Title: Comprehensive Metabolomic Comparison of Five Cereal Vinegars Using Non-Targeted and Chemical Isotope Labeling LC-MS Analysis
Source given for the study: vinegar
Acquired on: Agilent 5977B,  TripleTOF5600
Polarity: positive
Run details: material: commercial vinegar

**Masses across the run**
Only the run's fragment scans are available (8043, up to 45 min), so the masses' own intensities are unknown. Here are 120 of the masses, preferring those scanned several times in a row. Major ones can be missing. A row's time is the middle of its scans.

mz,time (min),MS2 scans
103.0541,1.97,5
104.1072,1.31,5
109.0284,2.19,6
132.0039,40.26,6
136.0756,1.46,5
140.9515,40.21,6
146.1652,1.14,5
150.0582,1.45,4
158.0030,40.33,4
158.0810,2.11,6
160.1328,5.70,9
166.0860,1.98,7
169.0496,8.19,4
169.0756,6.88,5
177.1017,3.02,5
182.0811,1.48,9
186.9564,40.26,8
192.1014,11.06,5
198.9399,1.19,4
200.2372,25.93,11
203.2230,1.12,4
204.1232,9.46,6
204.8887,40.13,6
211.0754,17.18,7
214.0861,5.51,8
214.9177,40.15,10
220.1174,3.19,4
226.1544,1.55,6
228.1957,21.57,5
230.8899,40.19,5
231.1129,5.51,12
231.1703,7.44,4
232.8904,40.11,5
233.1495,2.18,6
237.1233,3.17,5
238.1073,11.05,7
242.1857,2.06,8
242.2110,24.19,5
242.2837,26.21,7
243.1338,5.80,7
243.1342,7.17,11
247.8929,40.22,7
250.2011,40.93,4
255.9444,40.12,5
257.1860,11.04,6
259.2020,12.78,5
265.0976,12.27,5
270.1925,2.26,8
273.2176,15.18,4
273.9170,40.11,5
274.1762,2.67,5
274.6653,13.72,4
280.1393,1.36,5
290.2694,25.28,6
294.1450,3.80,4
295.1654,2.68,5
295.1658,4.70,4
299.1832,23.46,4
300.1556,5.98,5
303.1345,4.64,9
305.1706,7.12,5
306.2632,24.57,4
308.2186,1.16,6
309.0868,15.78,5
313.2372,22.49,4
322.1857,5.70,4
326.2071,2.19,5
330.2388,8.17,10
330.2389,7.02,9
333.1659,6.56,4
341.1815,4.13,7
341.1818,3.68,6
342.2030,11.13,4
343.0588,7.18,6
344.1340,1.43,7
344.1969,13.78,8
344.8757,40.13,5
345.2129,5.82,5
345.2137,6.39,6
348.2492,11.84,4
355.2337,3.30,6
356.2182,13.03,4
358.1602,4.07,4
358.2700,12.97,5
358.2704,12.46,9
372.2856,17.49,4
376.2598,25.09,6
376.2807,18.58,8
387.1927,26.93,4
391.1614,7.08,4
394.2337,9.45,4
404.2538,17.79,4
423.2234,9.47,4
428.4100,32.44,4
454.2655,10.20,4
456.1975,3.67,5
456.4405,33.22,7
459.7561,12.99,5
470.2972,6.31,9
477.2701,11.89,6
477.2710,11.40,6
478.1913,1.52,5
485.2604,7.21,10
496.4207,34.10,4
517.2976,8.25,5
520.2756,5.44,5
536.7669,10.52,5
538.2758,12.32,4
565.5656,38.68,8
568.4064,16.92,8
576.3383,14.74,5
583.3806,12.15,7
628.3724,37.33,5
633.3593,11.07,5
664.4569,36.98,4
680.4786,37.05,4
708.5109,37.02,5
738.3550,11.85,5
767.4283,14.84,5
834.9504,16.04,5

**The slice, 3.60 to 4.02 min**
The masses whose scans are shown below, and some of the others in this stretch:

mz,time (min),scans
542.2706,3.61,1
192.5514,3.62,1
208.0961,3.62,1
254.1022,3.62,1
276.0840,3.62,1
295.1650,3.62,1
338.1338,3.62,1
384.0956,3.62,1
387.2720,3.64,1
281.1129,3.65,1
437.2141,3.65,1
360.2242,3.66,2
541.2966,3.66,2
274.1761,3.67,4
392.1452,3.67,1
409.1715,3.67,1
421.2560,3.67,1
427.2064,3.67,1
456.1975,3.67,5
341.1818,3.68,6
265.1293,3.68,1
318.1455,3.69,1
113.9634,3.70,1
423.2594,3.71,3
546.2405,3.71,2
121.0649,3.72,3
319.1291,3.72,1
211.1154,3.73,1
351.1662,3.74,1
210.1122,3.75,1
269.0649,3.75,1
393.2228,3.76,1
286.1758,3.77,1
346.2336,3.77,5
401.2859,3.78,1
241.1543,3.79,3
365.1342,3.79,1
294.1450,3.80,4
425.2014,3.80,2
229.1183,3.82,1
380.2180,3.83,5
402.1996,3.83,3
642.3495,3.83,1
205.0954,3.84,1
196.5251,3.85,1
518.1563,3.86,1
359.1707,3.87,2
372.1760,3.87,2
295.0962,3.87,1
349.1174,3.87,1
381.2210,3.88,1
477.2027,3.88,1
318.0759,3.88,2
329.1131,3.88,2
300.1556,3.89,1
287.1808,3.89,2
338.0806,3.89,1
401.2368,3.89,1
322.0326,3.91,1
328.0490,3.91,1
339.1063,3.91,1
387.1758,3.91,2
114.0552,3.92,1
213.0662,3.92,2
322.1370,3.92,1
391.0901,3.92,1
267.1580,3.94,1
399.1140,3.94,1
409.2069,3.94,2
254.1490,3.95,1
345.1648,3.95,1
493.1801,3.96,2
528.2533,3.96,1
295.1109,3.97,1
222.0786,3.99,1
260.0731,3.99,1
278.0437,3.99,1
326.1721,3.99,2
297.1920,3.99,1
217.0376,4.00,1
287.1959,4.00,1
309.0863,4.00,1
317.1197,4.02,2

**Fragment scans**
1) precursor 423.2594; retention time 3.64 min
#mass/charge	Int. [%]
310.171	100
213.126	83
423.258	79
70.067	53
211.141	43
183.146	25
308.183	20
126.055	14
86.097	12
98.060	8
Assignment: Ion formula probably C21H35N4O5+. The call may need more than this one scan.

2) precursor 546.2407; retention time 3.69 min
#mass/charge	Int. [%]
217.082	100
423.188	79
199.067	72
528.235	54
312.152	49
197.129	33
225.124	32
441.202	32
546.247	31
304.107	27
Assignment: Likely formula C22H35N5O11 ([M+H]+, ion C22H36N5O11+). A better scan would help confirm this. Confidence 0.76.
Fragment ions: 546.247: precursor | 312.152: C9H22N5O7+ | 304.107: C15H16N2O5+• | 225.124: C11H17N2O3+ | 217.082: C8H13N2O5+ | 197.129: C10H17N2O2+

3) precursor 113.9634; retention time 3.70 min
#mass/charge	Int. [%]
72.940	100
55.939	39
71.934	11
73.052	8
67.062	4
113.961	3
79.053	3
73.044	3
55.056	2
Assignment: Likely inorganic or metal-containing ion. Confidence 0.80.

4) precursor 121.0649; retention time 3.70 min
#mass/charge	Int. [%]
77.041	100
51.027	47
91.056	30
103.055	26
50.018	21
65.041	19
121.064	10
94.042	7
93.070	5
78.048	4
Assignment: Ion formula probably C8H9O+. May be an in-source fragment. Much of the strong signal is not assigned to this ion.

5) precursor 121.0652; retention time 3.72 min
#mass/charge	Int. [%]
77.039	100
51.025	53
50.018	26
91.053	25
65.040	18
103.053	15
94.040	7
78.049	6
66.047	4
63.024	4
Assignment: Ion formula probably C8H9O+. May be an in-source fragment.

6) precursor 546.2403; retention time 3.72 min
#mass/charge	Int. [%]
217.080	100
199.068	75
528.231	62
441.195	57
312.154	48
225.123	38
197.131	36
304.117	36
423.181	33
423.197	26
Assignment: Likely formula C22H35N5O11 ([M+H]+, ion C22H36N5O11+). A better scan would help confirm this. Confidence 0.76.
Fragment ions: 528.231: C22H34N5O10+ (loss of H2O) | 423.197: C17H31N2O10+ | 312.154: C14H22N3O5+ | 225.123: C11H17N2O3+ | 217.080: C6H11N5O4+•

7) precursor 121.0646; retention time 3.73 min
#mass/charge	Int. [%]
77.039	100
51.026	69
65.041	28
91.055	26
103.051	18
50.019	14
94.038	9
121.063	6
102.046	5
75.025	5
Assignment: Ion formula probably C8H9O+. May be an in-source fragment.

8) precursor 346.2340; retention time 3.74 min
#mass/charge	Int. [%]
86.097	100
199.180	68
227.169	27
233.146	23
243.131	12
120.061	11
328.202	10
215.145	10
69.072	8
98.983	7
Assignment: Likely formula C16H31N3O5 ([M+H]+, ion C16H32N3O5+). Confidence 0.91. Class: Polypeptides. A better scan would help confirm this.
Fragment ions: 199.180: C11H23N2O+ | 86.097: C5H12N+

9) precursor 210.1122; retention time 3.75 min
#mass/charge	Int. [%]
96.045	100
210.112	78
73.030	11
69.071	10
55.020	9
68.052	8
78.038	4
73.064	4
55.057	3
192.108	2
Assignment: Tentative formulas, best first: C11H16NO3+, score 0.20. By mass alone: 96.045 C5H6NO+.

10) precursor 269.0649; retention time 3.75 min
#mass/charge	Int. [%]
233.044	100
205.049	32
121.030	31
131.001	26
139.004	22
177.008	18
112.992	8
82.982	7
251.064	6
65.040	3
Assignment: Precursor loses 2 H2O to 233.044, CH2O2 + H2O to 205.049.

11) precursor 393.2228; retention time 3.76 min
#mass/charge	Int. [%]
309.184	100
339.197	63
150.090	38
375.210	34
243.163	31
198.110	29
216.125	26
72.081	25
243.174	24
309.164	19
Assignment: By mass alone: 72.081 C4H10N+.

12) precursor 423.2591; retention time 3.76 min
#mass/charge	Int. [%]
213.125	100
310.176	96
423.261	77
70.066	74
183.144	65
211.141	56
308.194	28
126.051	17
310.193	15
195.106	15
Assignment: Likely formula C21H34N4O5 ([M+H]+, ion C21H35N4O5+). Confidence 0.96.
Candidates for C21H34N4O5 [M+H]+, with the chance of each: CC(C)CC(N)C(=O)N1CCCC1C(=O)N1CCCC1C(=O)N1CCCC1C(=O)O (in silico), p=0.12 | CCC(C)C(N)C(=O)N1CCCC1C(=O)N1CCCC1C(=O)N1CCCC1C(=O)O (in silico), p=0.09 | something else, p=0.79
Fragment ions: 423.261: precursor | 310.193: C19H24N3O+ | 310.176: C15H24N3O4+ | 211.141: C6H19N4O4+ | 70.066: C4H8N+

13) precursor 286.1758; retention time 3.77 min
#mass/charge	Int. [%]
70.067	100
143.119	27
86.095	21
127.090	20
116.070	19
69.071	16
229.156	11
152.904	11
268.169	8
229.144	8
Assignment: Ion formula C13H24N3O4+; adduct and structure open. A better scan would help confirm this. Much of the strong signal is not assigned to this ion.

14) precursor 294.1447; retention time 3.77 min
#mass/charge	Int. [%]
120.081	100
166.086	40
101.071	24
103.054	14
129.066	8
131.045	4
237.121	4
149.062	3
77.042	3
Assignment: [M+H]+ of C14H19N3O4; probably Ala-Gly-Phe, CC(N)C(=O)NCC(=O)NC(Cc1ccccc1)C(=O)O or a near isomer. Confidence 0.73. Class: Polypeptides.
Fragment ions: 166.086: C9H12NO2+ | 131.045: C4H7N2O3+ | 129.066: C5H9N2O2+ | 120.081: C8H10N+ | 103.054: C8H7+ | 101.071: C4H9N2O+

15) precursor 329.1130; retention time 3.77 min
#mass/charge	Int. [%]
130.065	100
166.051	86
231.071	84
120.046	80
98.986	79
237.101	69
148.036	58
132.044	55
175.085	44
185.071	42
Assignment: By mass alone: 130.065 C9H8N+.

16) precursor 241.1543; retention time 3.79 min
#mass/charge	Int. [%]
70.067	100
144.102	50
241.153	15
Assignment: Ion formula C12H21N2O3+; adduct and structure open. A better scan would help confirm this. Much of the strong signal is not assigned to this ion.

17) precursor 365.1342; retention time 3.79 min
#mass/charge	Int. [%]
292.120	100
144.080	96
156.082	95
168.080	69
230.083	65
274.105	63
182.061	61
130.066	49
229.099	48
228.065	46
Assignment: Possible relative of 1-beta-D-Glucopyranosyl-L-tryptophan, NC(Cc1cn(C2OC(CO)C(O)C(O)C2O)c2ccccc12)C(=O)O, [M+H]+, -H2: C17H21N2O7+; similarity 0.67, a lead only. By mass alone: 156.082 C11H10N+, 144.080 C10H10N+, 130.066 C9H8N+.

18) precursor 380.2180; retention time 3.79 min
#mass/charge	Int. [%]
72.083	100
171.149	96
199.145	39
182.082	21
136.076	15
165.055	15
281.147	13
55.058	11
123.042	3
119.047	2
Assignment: Ion formula C19H30N3O5+; adduct and structure open. Confidence 1.00.
Fragment ions: 199.145: C10H19N2O2+ | 182.082: C9H12NO3+ | 171.149: C9H19N2O+ | 165.055: C9H9O3+ | 136.076: C8H10NO+

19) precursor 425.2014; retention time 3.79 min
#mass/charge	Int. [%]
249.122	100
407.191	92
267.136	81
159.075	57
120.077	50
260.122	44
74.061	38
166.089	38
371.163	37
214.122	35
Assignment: Ion formula probably C19H29N4O7+. A better scan would help confirm this. Confidence 0.75.
Fragment ions: 267.136: C16H17N3O+• | 214.122: C12H14N4+• | 120.077: C3H10N3O2+ | 74.061: C3H8NO+

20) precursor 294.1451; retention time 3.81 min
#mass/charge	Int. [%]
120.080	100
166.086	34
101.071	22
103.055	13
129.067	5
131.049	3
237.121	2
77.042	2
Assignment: [M+H]+ of C14H19N3O4; probably Ala-Gly-Phe, CC(N)C(=O)NCC(=O)NC(Cc1ccccc1)C(=O)O or a near isomer. Confidence 0.73. Class: Polypeptides.
Fragment ions: 166.086: C9H12NO2+ | 129.067: C5H9N2O2+ | 120.080: C8H10N+ | 103.055: C8H7+ | 101.071: C4H9N2O+

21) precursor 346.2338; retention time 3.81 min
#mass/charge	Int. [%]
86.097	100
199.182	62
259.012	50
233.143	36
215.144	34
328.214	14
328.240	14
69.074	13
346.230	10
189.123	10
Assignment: Ion formula probably C16H32N3O5+. Confidence 0.53.
Candidates for C16H31N3O5 [M+H]+, with the chance of each: Ile-Ile-Thr, CCC(C)C(N)C(=O)NC(C(=O)NC(C(=O)O)C(C)O)C(C)CC, p=0.17 | Leu-Ile-Thr, CCC(C)C(NC(=O)C(N)CC(C)C)C(=O)NC(C(=O)O)C(C)O, p=0.08 | Leu-Leu-Thr, CC(C)CC(N)C(=O)NC(CC(C)C)C(=O)NC(C(=O)O)C(C)O, p=0.07 | Ile-Leu-Thr, CCC(C)C(N)C(=O)NC(CC(C)C)C(=O)NC(C(=O)O)C(C)O, p=0.03 | Leu-Thr-Ile, CCC(C)C(NC(=O)C(NC(=O)C(N)CC(C)C)C(C)O)C(=O)O, p=0.03 | something else, p=0.62
Fragment ions: 346.230: precursor | 215.144: C15H19O+ | 199.182: C11H23N2O+ | 86.097: C5H12N+

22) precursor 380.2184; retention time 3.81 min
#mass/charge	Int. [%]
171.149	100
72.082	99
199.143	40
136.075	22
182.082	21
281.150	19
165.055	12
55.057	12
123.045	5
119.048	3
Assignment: [M+H]+ of C19H29N3O5; probably Val-Val-Tyr, CC(C)C(N)C(=O)NC(C(=O)NC(Cc1ccc(O)cc1)C(=O)O)C(C)C or a near isomer. Confidence 0.70.
Fragment ions: 281.150: C14H21N2O4+ (loss of C5H9NO) | 182.082: C9H12NO3+ | 171.149: C9H19N2O+ | 165.055: C9H9O3+ | 136.075: C8H10NO+

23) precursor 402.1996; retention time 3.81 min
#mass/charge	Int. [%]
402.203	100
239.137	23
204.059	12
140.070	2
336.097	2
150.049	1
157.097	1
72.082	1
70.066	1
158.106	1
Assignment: Tentatively Val-Val-Tyr, CC(C)C(N)C(=O)NC(C(=O)NC(Cc1ccc(O)cc1)C(=O)O)C(C)C or a related isomer (C19H29N3O5, [M+Na]+). Confidence 0.66. Class: Polypeptides. Another ion of the same compound would help confirm this.
Fragment ions: 402.203: precursor | 239.137: C10H20N2NaO3+ | 204.059: C4H11N3NaO5+ | 157.097: C7H13N2O2+ | 140.070: C7H10NO2+ | 70.066: C4H8N+

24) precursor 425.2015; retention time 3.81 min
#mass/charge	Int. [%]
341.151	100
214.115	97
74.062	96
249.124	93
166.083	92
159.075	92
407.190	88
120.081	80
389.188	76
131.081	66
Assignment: Ion formula probably C19H29N4O7+.

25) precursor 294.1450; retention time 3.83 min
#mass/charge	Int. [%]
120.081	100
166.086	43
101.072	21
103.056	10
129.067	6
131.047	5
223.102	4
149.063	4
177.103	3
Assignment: [M+H]+ of C14H19N3O4; probably Ala-Gly-Phe, CC(N)C(=O)NCC(=O)NC(Cc1ccccc1)C(=O)O or a near isomer. Confidence 0.75.
Fragment ions: 166.086: C9H12NO2+ | 120.081: C8H10N+ | 101.072: C4H9N2O+

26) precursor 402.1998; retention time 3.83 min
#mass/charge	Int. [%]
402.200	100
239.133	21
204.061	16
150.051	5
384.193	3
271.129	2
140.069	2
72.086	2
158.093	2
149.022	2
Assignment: Ion formula C19H29N3NaO5+; adduct and structure open. Another ion of the same compound would help confirm this.

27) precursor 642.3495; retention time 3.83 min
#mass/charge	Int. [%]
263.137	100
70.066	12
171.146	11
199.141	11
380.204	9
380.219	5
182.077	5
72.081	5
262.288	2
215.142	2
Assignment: Ion formula probably C33H48N5O8+. Confidence 0.81.
Candidates for C33H47N5O8 [M+H]+, with the chance of each: CC(C)C(NC(=O)C(N)Cc1ccc(O)cc1)C(=O)NC(C(=O)NC(C(=O)NC(Cc1ccc(O)cc1)C(=O)O)C(C)C)C(C)C (in silico), p=0.20 | something else, p=0.80
Fragment ions: 380.219: C19H30N3O5+ | 380.204: C15H30N3O8+ | 182.077: C4H12N3O5+ | 72.081: C4H10N+ | 70.066: C4H8N+

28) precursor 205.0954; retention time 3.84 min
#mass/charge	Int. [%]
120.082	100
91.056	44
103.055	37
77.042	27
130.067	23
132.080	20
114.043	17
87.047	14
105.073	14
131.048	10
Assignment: By mass alone: 132.080 C9H10N+.

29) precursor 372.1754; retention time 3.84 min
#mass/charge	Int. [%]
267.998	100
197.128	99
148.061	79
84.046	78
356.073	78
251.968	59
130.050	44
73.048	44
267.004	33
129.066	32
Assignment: Likely formula C16H25N3O7 ([M+H]+, ion C16H26N3O7+). Much of the strong signal is not assigned to this ion.

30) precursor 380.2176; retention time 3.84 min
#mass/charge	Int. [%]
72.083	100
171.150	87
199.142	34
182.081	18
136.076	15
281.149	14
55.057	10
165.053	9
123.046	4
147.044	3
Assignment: Ion formula C19H30N3O5+; adduct and structure open.

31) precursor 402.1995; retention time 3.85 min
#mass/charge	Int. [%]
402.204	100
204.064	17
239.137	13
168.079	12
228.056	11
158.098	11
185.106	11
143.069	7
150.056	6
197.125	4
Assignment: Not annotated.

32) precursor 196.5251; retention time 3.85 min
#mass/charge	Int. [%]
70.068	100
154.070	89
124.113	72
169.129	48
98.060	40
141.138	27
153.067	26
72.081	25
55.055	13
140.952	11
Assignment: Not annotated.

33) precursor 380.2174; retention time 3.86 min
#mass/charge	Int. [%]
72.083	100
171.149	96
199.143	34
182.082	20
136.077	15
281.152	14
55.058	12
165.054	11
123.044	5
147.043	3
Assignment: Ion formula C19H30N3O5+; adduct and structure open. Confidence 1.00. Class: Polypeptides.
Fragment ions: 281.152: C17H19N3O+• | 182.082: C9H12NO3+ | 171.149: C9H19N2O+ | 165.054: C7H7N3O2+• | 136.077: C8H10NO+ | 123.044: C7H7O2+

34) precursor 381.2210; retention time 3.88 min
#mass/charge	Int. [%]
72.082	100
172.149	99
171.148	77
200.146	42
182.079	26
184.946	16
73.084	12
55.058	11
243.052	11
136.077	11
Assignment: Ion formula C19H30N3O5+; adduct and structure open. What was isolated is the M+1 isotope of that ion.

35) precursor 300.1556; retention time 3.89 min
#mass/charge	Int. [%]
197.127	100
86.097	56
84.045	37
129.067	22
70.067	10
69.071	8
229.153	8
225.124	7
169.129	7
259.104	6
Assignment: By mass alone: 86.097 C5H12N+, 84.045 C4H6NO+.

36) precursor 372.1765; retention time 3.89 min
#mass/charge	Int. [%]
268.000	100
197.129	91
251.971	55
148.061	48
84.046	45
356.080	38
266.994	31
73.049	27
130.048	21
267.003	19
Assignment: Ion formula C16H26N3O7+; adduct and structure open. A better scan would help confirm this. Much of the strong signal is not assigned to this ion.

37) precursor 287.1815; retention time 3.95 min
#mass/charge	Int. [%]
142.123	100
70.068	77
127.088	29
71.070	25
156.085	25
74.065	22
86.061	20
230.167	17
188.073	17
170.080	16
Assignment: Not annotated.

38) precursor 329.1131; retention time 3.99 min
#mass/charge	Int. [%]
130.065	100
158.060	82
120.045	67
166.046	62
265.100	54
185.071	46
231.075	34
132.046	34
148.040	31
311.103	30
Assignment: Ion formula probably C17H17N2O5+.

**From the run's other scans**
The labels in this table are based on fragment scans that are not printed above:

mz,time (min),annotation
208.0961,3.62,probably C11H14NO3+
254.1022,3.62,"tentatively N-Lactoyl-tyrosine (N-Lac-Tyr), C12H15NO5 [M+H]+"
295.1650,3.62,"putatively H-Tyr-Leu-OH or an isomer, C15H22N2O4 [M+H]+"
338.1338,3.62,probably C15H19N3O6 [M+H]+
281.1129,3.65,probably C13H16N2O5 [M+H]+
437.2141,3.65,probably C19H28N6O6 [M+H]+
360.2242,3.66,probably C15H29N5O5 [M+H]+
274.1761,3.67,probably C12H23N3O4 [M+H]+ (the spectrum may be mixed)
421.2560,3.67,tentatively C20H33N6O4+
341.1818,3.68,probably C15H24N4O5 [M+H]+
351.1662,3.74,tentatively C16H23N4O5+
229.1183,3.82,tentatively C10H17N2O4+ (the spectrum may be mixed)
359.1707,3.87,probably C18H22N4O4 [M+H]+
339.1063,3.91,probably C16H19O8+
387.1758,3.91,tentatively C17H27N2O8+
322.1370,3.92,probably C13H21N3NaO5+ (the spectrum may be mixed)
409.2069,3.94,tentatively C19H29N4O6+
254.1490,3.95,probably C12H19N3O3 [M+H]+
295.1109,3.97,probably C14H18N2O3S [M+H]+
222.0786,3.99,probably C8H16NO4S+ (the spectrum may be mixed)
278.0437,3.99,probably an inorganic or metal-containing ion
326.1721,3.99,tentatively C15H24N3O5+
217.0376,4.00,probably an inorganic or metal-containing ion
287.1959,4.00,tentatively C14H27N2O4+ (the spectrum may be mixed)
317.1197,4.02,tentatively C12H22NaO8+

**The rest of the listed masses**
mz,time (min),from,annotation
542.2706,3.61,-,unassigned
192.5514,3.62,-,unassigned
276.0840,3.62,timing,probably [M+Na]+ of the molecule that gives 254.1022 (tentatively N-Lactoyl-tyrosine (N-Lac-Tyr))
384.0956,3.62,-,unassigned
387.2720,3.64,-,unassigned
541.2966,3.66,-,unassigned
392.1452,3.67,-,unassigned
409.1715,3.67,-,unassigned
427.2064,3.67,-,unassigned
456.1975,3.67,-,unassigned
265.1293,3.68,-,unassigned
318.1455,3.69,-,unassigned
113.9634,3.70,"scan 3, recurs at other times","probably an inorganic or metal-containing ion (perhaps background, or a peak's tail)"
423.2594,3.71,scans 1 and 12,probably C21H34N4O5 [M+H]+
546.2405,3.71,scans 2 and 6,probably C22H35N5O11 [M+H]+
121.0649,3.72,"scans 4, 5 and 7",tentatively C8H9O+ (the spectrum may be mixed)
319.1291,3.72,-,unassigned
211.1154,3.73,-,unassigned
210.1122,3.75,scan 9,unassigned
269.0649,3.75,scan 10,unassigned
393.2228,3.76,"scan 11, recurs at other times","unassigned (perhaps background, or a peak's tail)"
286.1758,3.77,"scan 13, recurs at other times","probably C13H24N3O4+ (the spectrum may be mixed) (perhaps background, or a peak's tail)"
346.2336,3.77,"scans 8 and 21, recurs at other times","probably C16H31N3O5 [M+H]+ (perhaps background, or a peak's tail)"
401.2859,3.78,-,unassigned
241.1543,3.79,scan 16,probably C12H21N2O3+ (the spectrum may be mixed)
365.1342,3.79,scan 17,unassigned
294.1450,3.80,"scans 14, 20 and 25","likely Ala-Gly-Phe or an isomer, C14H19N3O4 [M+H]+"
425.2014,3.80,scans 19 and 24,tentatively C19H29N4O7+
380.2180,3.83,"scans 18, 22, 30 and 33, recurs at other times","likely Val-Val-Tyr or an isomer, C19H29N3O5 [M+H]+ (perhaps background, or a peak's tail)"
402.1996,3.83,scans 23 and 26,"tentatively Val-Val-Tyr or an isomer, C19H29N3O5 [M+Na]+"
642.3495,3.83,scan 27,tentatively C33H48N5O8+
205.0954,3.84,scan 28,unassigned
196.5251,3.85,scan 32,unassigned
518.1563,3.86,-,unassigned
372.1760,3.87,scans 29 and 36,probably C16H25N3O7 [M+H]+ (the spectrum may be mixed)
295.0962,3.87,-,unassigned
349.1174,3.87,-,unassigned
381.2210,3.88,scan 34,perhaps an isotope peak of C19H30N3O5+
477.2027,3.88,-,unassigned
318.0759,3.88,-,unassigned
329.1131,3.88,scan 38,tentatively C17H17N2O5+
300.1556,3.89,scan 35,unassigned
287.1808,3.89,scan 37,unassigned
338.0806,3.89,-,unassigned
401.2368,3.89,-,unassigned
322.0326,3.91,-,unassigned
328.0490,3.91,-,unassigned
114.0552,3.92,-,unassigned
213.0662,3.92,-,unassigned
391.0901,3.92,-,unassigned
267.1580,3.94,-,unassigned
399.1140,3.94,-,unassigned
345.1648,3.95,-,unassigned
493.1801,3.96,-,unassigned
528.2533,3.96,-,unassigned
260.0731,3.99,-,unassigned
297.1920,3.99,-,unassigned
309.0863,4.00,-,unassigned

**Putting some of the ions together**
- At 3.62 min, 2 masses probably come from one molecule, tentatively N-Lactoyl-tyrosine (N-Lac-Tyr) (C12H15NO5): 254.1022 [M+H]+ and 276.0840 [M+Na]+.